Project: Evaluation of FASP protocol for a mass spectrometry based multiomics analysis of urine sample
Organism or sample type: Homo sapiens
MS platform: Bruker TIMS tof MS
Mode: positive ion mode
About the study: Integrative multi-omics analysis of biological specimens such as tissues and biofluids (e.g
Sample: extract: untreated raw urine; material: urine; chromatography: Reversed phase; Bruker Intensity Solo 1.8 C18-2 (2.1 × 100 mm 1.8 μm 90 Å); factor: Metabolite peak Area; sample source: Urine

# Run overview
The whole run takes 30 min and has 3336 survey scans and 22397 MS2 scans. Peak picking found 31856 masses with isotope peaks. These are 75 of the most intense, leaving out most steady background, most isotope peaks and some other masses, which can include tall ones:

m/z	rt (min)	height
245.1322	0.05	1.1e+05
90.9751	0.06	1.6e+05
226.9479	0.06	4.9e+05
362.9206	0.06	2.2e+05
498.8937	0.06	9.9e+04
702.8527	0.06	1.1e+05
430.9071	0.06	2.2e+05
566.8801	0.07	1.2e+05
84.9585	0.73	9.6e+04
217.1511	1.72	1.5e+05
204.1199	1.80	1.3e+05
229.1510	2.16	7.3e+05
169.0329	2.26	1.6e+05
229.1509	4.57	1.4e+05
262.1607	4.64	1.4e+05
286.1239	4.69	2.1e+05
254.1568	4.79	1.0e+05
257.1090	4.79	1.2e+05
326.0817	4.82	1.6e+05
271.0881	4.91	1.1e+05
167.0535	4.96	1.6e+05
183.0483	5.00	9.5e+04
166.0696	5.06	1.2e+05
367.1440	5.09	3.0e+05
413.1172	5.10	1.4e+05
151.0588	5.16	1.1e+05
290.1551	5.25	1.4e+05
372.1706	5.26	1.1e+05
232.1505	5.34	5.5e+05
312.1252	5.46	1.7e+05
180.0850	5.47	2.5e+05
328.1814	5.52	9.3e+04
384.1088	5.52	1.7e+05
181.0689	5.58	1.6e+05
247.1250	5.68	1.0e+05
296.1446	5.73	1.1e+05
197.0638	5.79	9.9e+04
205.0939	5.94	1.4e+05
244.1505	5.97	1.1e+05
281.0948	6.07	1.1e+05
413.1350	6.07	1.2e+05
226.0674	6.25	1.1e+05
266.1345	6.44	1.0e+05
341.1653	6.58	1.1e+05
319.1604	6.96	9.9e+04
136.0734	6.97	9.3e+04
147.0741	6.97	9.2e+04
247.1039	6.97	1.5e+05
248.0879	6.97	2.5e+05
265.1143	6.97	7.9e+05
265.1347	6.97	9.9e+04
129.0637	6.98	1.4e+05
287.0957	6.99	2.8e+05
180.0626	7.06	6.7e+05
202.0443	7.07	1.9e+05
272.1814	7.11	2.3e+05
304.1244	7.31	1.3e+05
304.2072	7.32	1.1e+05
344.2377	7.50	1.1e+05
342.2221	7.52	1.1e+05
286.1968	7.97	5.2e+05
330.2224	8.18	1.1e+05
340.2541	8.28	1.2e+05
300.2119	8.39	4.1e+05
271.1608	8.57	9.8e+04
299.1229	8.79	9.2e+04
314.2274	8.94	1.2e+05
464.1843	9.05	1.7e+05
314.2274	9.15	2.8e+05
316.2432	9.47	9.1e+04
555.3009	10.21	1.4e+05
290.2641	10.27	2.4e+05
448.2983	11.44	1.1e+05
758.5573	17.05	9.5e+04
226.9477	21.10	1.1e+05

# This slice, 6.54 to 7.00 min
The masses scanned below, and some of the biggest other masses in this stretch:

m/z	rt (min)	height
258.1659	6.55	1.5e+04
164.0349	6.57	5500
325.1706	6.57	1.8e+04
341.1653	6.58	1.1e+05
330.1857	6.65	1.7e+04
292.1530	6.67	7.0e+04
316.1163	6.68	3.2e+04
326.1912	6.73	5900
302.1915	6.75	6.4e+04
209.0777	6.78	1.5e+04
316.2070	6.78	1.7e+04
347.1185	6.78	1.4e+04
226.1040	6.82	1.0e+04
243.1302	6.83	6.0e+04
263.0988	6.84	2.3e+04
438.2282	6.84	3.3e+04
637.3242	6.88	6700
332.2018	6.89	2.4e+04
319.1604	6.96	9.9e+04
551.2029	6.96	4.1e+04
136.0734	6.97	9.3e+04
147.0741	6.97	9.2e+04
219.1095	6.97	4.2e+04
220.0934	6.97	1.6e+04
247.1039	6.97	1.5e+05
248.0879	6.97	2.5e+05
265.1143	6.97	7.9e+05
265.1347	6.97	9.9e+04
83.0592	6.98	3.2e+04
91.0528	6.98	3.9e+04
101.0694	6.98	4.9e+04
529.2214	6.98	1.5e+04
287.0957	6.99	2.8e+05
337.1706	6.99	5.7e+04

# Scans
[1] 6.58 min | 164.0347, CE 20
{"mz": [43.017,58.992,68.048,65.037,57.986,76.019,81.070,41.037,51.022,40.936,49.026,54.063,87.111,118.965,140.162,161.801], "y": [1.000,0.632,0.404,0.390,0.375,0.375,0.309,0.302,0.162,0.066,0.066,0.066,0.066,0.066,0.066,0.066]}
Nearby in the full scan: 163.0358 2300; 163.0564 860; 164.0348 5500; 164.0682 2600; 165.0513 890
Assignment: Low-mass fragments fit 43.017 C2H3O+, 41.037 C3H5+.

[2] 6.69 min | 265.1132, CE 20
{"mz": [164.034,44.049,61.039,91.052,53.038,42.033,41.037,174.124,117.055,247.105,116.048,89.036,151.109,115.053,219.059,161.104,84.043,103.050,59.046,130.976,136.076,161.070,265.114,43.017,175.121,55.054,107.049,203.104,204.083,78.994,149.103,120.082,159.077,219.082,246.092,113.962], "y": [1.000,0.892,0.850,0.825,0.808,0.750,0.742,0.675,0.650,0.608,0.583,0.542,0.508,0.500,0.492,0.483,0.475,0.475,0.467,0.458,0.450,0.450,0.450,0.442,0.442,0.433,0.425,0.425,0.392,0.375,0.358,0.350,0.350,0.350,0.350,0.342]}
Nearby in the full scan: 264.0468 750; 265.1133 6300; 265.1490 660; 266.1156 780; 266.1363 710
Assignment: Ion C11H18N2NaO4+, likely [M+Na]+ of C11H18N2O4; structure open. Class: Carboxylic acids and derivatives. Another ion of the same compound would help confirm this.
Assigned peaks:
m/z 265.114 C11H18N2NaO4+ precursor
m/z 247.105 C11H16N2NaO3+
m/z 174.124 C10H17NNa+
m/z 164.034 C8H6NO3+
m/z 161.104 C8H14N2Na+
m/z 161.070 C9H9N2O+
m/z 149.103 C7H14N2Na+
m/z 136.076 C8H10NO+
m/z 120.082 C8H10N+
m/z 117.055 C5H9O3+
m/z 107.049 C7H7O+
m/z 55.054 C4H7+
m/z 53.038 C4H5+
m/z 44.049 C2H6N+
m/z 43.017 C2H3O+
m/z 42.033 C2H4N+
m/z 41.037 C3H5+

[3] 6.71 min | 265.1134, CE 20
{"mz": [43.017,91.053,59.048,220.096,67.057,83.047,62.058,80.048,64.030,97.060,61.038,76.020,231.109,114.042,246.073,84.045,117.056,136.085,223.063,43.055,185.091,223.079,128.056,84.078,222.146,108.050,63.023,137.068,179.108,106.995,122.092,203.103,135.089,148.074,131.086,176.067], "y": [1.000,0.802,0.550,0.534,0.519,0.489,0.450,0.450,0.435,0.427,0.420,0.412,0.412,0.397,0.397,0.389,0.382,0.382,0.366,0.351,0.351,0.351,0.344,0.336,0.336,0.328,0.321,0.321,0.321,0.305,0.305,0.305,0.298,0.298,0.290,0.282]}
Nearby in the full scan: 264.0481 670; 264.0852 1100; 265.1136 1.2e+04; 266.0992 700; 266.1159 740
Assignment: Ion C11H18N2NaO4+, likely [M+Na]+ of C11H18N2O4; structure open. Class: Carboxylic acids and derivatives. Another ion of the same compound would help confirm this.
Assigned peaks:
m/z 220.096 C10H15NNaO3+
m/z 179.108 C11H15O2+
m/z 176.067 C8H11NNaO2+
m/z 137.068 C5H10N2NaO+
m/z 135.089 C6H12N2Na+
m/z 131.086 C10H11+
m/z 122.092 C6H13NNa+
m/z 97.060 C4H10NaO+
m/z 84.045 C4H6NO+
m/z 63.023 C5H3+
m/z 62.058 C2H8NO+
m/z 59.048 C3H7O+
m/z 43.055 C3H7+
m/z 43.017 C2H3O+

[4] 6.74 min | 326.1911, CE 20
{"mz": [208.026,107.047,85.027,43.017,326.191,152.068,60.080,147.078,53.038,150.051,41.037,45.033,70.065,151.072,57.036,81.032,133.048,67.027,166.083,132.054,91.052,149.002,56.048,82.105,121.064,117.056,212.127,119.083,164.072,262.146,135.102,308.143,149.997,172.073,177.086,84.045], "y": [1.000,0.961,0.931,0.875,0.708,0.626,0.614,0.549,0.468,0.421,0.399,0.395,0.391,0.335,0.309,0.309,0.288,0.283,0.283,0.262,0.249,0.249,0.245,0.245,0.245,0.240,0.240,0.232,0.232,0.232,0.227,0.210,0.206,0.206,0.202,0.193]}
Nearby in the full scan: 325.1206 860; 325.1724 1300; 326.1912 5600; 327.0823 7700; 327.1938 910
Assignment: Low-mass fragments fit 84.045 C4H6NO+, 70.065 C4H8N+, 67.027 C3H3N2+, 60.080 C3H10N+, 56.048 C3H6N+, 45.033 C2H5O+, 43.017 C2H3O+, 41.037 C3H5+. Often a marker: 84.045 (glutamate or glutamine fragment), 70.065 (proline immonium); isomers are possible.

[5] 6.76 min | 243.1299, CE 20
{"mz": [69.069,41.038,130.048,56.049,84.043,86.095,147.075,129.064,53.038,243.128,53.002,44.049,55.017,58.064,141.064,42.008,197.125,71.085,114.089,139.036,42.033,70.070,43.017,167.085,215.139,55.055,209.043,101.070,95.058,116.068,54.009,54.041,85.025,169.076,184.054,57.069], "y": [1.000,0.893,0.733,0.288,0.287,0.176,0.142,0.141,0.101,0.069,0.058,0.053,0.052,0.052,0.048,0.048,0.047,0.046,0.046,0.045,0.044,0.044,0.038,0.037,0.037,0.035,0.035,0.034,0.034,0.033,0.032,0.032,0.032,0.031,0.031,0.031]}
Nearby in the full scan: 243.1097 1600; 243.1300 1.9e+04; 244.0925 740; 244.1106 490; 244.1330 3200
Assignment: Ion C11H19N2O4+, likely [M+H]+ of C11H18N2O4; structure open. Class: Carboxylic acids and derivatives.
Assigned peaks:
m/z 197.125 C10H17N2O2+
m/z 147.075 C5H11N2O3+
m/z 141.064 C6H9N2O2+
m/z 130.048 C5H8NO3+
m/z 129.064 C5H9N2O2+
m/z 114.089 C6H12NO+
m/z 86.095 C5H12N+
m/z 84.043 C4H6NO+
m/z 71.085 C5H11+
m/z 69.069 C5H9+
m/z 58.064 C3H8N+
m/z 56.049 C3H6N+
m/z 55.017 C3H3O+
m/z 53.038 C4H5+
m/z 53.002 C3HO+
m/z 44.049 C2H6N+
m/z 42.033 C2H4N+
m/z 41.038 C3H5+

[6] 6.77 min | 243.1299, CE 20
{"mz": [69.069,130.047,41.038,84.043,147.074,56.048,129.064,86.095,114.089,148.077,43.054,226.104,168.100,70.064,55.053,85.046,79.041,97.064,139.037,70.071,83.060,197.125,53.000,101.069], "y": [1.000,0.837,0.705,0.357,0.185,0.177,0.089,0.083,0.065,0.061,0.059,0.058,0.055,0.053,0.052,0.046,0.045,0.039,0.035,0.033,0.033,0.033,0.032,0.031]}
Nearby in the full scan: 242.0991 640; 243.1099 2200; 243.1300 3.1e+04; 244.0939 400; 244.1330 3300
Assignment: Ion C11H19N2O4+, likely [M+H]+ of C11H18N2O4; structure open. Class: Carboxylic acids and derivatives.
Assigned peaks:
m/z 226.104 C11H16NO4+
m/z 168.100 C9H14NO2+
m/z 130.047 C5H8NO3+
m/z 129.064 C5H9N2O2+
m/z 86.095 C5H12N+
m/z 84.043 C4H6NO+
m/z 70.064 C4H8N+
m/z 69.069 C5H9+
m/z 56.048 C3H6N+
m/z 55.053 C4H7+
m/z 43.054 C3H7+
m/z 41.038 C3H5+

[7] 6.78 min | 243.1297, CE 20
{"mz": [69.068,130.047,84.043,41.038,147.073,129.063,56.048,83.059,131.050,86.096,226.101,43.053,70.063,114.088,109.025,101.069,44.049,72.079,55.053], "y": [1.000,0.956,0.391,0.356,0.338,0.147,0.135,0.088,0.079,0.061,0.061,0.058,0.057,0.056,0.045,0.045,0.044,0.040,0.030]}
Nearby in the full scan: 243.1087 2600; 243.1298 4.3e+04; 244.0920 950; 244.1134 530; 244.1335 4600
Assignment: Ion C11H19N2O4+, likely [M+H]+ of C11H18N2O4; structure open. Class: Carboxylic acids and derivatives.
Assigned peaks:
m/z 101.069 C4H9N2O+
m/z 86.096 C5H12N+
m/z 84.043 C4H6NO+
m/z 83.059 C4H7N2+
m/z 70.063 C4H8N+
m/z 69.068 C5H9+
m/z 56.048 C3H6N+
m/z 44.049 C2H6N+
m/z 43.053 C3H7+
m/z 41.038 C3H5+

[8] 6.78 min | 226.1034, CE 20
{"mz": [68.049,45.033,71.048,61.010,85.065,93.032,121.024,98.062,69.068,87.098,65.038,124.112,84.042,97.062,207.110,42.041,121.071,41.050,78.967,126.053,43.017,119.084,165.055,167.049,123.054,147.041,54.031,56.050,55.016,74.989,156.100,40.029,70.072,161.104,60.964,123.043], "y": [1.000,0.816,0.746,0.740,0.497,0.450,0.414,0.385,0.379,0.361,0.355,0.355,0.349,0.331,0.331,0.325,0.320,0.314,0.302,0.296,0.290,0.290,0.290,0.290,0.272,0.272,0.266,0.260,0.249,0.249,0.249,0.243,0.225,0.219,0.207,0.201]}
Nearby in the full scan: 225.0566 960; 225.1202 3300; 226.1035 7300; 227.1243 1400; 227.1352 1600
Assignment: Elutes with scan 5, and the two masses fit one molecule, C11H18N2O4, as [M+H]+ there and [M+H-NH3]+ here. So this ion is probably C11H16NO4+.
Assigned peaks:
m/z 165.055 C9H9O3+
m/z 156.100 C8H14NO2+
m/z 126.053 C6H8NO2+
m/z 124.112 C8H14N+
m/z 123.043 C7H7O2+
m/z 119.084 C9H11+
m/z 93.032 C6H5O+
m/z 85.065 C5H9O+
m/z 84.042 C4H6NO+
m/z 71.048 C4H7O+
m/z 69.068 C5H9+
m/z 68.049 C4H6N+
m/z 65.038 C5H5+
m/z 56.050 C3H6N+
m/z 55.016 C3H3O+
m/z 45.033 C2H5O+
m/z 43.017 C2H3O+

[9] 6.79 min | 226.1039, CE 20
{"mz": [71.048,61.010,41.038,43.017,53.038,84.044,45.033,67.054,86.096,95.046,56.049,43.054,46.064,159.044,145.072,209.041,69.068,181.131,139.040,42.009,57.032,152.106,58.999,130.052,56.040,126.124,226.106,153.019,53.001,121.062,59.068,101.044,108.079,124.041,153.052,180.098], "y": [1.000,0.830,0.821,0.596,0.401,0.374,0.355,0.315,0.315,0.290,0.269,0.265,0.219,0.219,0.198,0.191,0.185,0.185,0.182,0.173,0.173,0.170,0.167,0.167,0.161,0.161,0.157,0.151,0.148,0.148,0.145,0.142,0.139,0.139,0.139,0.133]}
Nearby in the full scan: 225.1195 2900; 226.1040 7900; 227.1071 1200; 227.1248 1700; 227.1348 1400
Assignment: Comes out with scan 5, and together they fit one molecule, C11H18N2O4, as [M+H]+ there and [M+H-NH3]+ here. The ion is then C11H16NO4+.
Assigned peaks:
m/z 226.106 C11H16NO4+ precursor
m/z 159.044 C10H7O2+
m/z 153.019 C7H5O4+
m/z 152.106 C9H14NO+
m/z 139.040 C7H7O3+
m/z 108.079 C7H10N+
m/z 86.096 C5H12N+
m/z 84.044 C4H6NO+
m/z 71.048 C4H7O+
m/z 69.068 C5H9+
m/z 67.054 C5H7+
m/z 57.032 C3H5O+
m/z 56.049 C3H6N+
m/z 53.038 C4H5+
m/z 53.001 C3HO+
m/z 46.064 C2H8N+
m/z 45.033 C2H5O+
m/z 43.054 C3H7+
m/z 43.017 C2H3O+
m/z 41.038 C3H5+

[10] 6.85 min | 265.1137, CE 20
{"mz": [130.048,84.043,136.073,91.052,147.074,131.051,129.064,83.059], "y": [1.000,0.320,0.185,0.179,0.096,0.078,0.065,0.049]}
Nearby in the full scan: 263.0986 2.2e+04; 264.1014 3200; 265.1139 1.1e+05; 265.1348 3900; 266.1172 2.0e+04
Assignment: Phenylacetylglutamine, NC(=O)CCC(NC(=O)Cc1ccccc1)C(=O)O; C13H16N2O4, [M+H]+. No standard was run. Class: Carboxylic acids and derivatives.
Structure candidates for C13H16N2O4 [M+H]+, most likely first:
Phenylacetylglutamine, NC(=O)CCC(NC(=O)Cc1ccccc1)C(=O)O (90%)
something else (10%)
Assigned peaks:
m/z 147.074 C5H11N2O3+
m/z 136.073 C8H10NO+
m/z 130.048 C5H8NO3+
m/z 129.064 C5H9N2O2+
m/z 91.052 C7H7+ benzyl/tropylium
m/z 84.043 C4H6NO+
m/z 83.059 C4H7N2+

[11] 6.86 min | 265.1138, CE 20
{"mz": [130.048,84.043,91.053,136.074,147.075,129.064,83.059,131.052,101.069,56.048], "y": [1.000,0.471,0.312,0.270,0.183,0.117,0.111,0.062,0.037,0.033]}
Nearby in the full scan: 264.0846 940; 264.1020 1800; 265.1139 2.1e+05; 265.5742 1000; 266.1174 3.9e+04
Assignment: Phenylacetylglutamine, NC(=O)CCC(NC(=O)Cc1ccccc1)C(=O)O; C13H16N2O4, [M+H]+. No standard was run. Class: Carboxylic acids and derivatives.
Structure candidates for C13H16N2O4 [M+H]+, most likely first:
Phenylacetylglutamine, NC(=O)CCC(NC(=O)Cc1ccccc1)C(=O)O (91%)
something else (9%)
Assigned peaks:
m/z 147.075 C5H11N2O3+
m/z 136.074 C8H10NO+
m/z 130.048 C5H8NO3+
m/z 129.064 C5H9N2O2+
m/z 91.053 C7H7+ benzyl/tropylium
m/z 84.043 C4H6NO+
m/z 83.059 C4H7N2+

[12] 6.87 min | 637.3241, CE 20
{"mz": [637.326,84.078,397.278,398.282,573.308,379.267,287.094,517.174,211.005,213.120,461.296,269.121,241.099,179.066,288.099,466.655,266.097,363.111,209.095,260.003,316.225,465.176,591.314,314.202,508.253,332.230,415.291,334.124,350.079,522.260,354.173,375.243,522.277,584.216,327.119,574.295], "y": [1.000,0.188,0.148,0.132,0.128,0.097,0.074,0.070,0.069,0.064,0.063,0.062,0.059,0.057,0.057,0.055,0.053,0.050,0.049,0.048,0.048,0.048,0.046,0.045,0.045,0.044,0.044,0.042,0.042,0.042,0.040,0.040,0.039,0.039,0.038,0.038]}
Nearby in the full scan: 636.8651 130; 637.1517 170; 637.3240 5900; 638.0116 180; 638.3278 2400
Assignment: Losses from the precursor: CH2O2 + H2O to 573.308, C6H8O6 to 461.296.

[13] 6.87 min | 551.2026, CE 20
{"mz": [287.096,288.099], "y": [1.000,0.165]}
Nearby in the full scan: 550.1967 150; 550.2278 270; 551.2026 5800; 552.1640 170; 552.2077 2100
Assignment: Elutes with scan 10, and together they fit one molecule, C13H16N2O4, as [M+H]+ there and [2M+Na]+ here. So this ion is probably C26H32N4NaO8+.

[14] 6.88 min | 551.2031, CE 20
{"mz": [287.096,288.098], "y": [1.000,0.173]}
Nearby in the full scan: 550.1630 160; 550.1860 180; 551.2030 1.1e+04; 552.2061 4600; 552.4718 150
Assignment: Elutes with scan 10, and together they fit one molecule, C13H16N2O4, as [M+H]+ there and [2M+Na]+ here. The ion is then C26H32N4NaO8+.

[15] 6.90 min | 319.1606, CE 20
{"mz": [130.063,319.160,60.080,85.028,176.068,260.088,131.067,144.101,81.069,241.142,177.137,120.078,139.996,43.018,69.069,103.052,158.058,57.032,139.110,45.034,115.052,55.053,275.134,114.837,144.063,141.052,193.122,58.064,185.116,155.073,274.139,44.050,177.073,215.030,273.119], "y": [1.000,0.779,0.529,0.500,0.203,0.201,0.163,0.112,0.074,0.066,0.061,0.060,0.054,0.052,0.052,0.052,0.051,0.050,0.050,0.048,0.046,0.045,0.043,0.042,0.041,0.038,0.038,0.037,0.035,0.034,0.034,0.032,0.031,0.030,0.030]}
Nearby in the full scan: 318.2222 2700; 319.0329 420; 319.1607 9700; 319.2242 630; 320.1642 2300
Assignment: [M+H]+ of C17H22N2O4; best candidate, uncertain: C[N+](C)(C)CC(CC(=O)[O-])OC(=O)Cc1c[nH]c2ccccc12.
Structure candidates for C17H22N2O4 [M+H]+, most likely first:
C[N+](C)(C)CC(CC(=O)[O-])OC(=O)Cc1c[nH]c2ccccc12 (50%)
C[N+](C)(C)CC(CC(=O)[O-])OC(=O)Cn1ccc2ccccc21 (in silico) (3%)
something else (47%)
Assigned peaks:
m/z 260.088 C14H14NO4+
m/z 241.142 C13H21O4+
m/z 177.137 C11H17N2+
m/z 176.068 C10H10NO2+
m/z 158.058 C10H8NO+
m/z 144.101 C7H14NO2+
m/z 139.110 C9H15O+
m/z 130.063 C9H8N+
m/z 115.052 C9H7+
m/z 85.028 C4H5O2+
m/z 81.069 C6H9+
m/z 69.069 C5H9+
m/z 60.080 C3H10N+
m/z 57.032 C3H5O+
m/z 55.053 C4H7+
m/z 45.034 C2H5O+
m/z 43.018 C2H3O+

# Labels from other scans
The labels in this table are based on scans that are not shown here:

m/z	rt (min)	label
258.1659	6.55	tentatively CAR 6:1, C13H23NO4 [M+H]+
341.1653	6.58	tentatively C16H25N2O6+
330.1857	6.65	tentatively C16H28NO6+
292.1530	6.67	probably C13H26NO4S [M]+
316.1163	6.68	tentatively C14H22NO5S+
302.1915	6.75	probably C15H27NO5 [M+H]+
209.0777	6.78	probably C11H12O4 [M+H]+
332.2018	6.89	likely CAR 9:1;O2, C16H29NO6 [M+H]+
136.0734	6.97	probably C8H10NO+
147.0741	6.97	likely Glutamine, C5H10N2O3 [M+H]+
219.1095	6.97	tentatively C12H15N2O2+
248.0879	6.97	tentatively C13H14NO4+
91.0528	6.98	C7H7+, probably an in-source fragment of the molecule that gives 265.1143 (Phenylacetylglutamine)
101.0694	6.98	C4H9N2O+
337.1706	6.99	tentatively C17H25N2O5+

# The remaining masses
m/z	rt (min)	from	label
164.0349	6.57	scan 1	unassigned
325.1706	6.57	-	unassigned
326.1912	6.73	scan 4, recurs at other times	unassigned (perhaps background, or a peak's tail)
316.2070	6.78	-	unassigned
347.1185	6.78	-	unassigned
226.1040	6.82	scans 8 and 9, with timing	probably [M+H-NH3]+ of the molecule that gives 243.1302 (C11H18N2O4)
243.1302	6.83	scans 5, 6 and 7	probably C11H18N2O4 [M+H]+
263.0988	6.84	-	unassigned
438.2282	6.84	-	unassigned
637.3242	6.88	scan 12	unassigned
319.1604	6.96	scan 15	tentatively C[N+](C)(C)CC(CC(=O)[O-])OC(=O)Cc1c[nH]c2ccccc12, C17H22N2O4 [M+H]+
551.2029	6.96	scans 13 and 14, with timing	probably [2M+Na]+ of the molecule that gives 265.1143 (Phenylacetylglutamine)
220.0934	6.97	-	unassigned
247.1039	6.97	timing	probably an in-source fragment of the molecule that gives 265.1143 (Phenylacetylglutamine)
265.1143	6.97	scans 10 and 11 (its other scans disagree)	Phenylacetylglutamine, C13H16N2O4 [M+H]+
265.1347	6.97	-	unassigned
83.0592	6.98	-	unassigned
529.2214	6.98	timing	probably [2M+H]+ of the molecule that gives 265.1143 (Phenylacetylglutamine)
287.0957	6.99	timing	probably [M+Na]+ of the molecule that gives 265.1143 (Phenylacetylglutamine)

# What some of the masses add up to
- At 6.83 min, 2 masses probably come from one molecule, C11H18N2O4: 243.1302 [M+H]+ and 226.1040 [M+H-NH3]+.
- At 6.97 min, 6 masses probably come from one molecule, Phenylacetylglutamine (C13H16N2O4): 265.1143 [M+H]+, 287.0957 [M+Na]+, 529.2214 [2M+H]+, 551.2029 [2M+Na]+, 91.0528 fragment and 247.1039 fragment.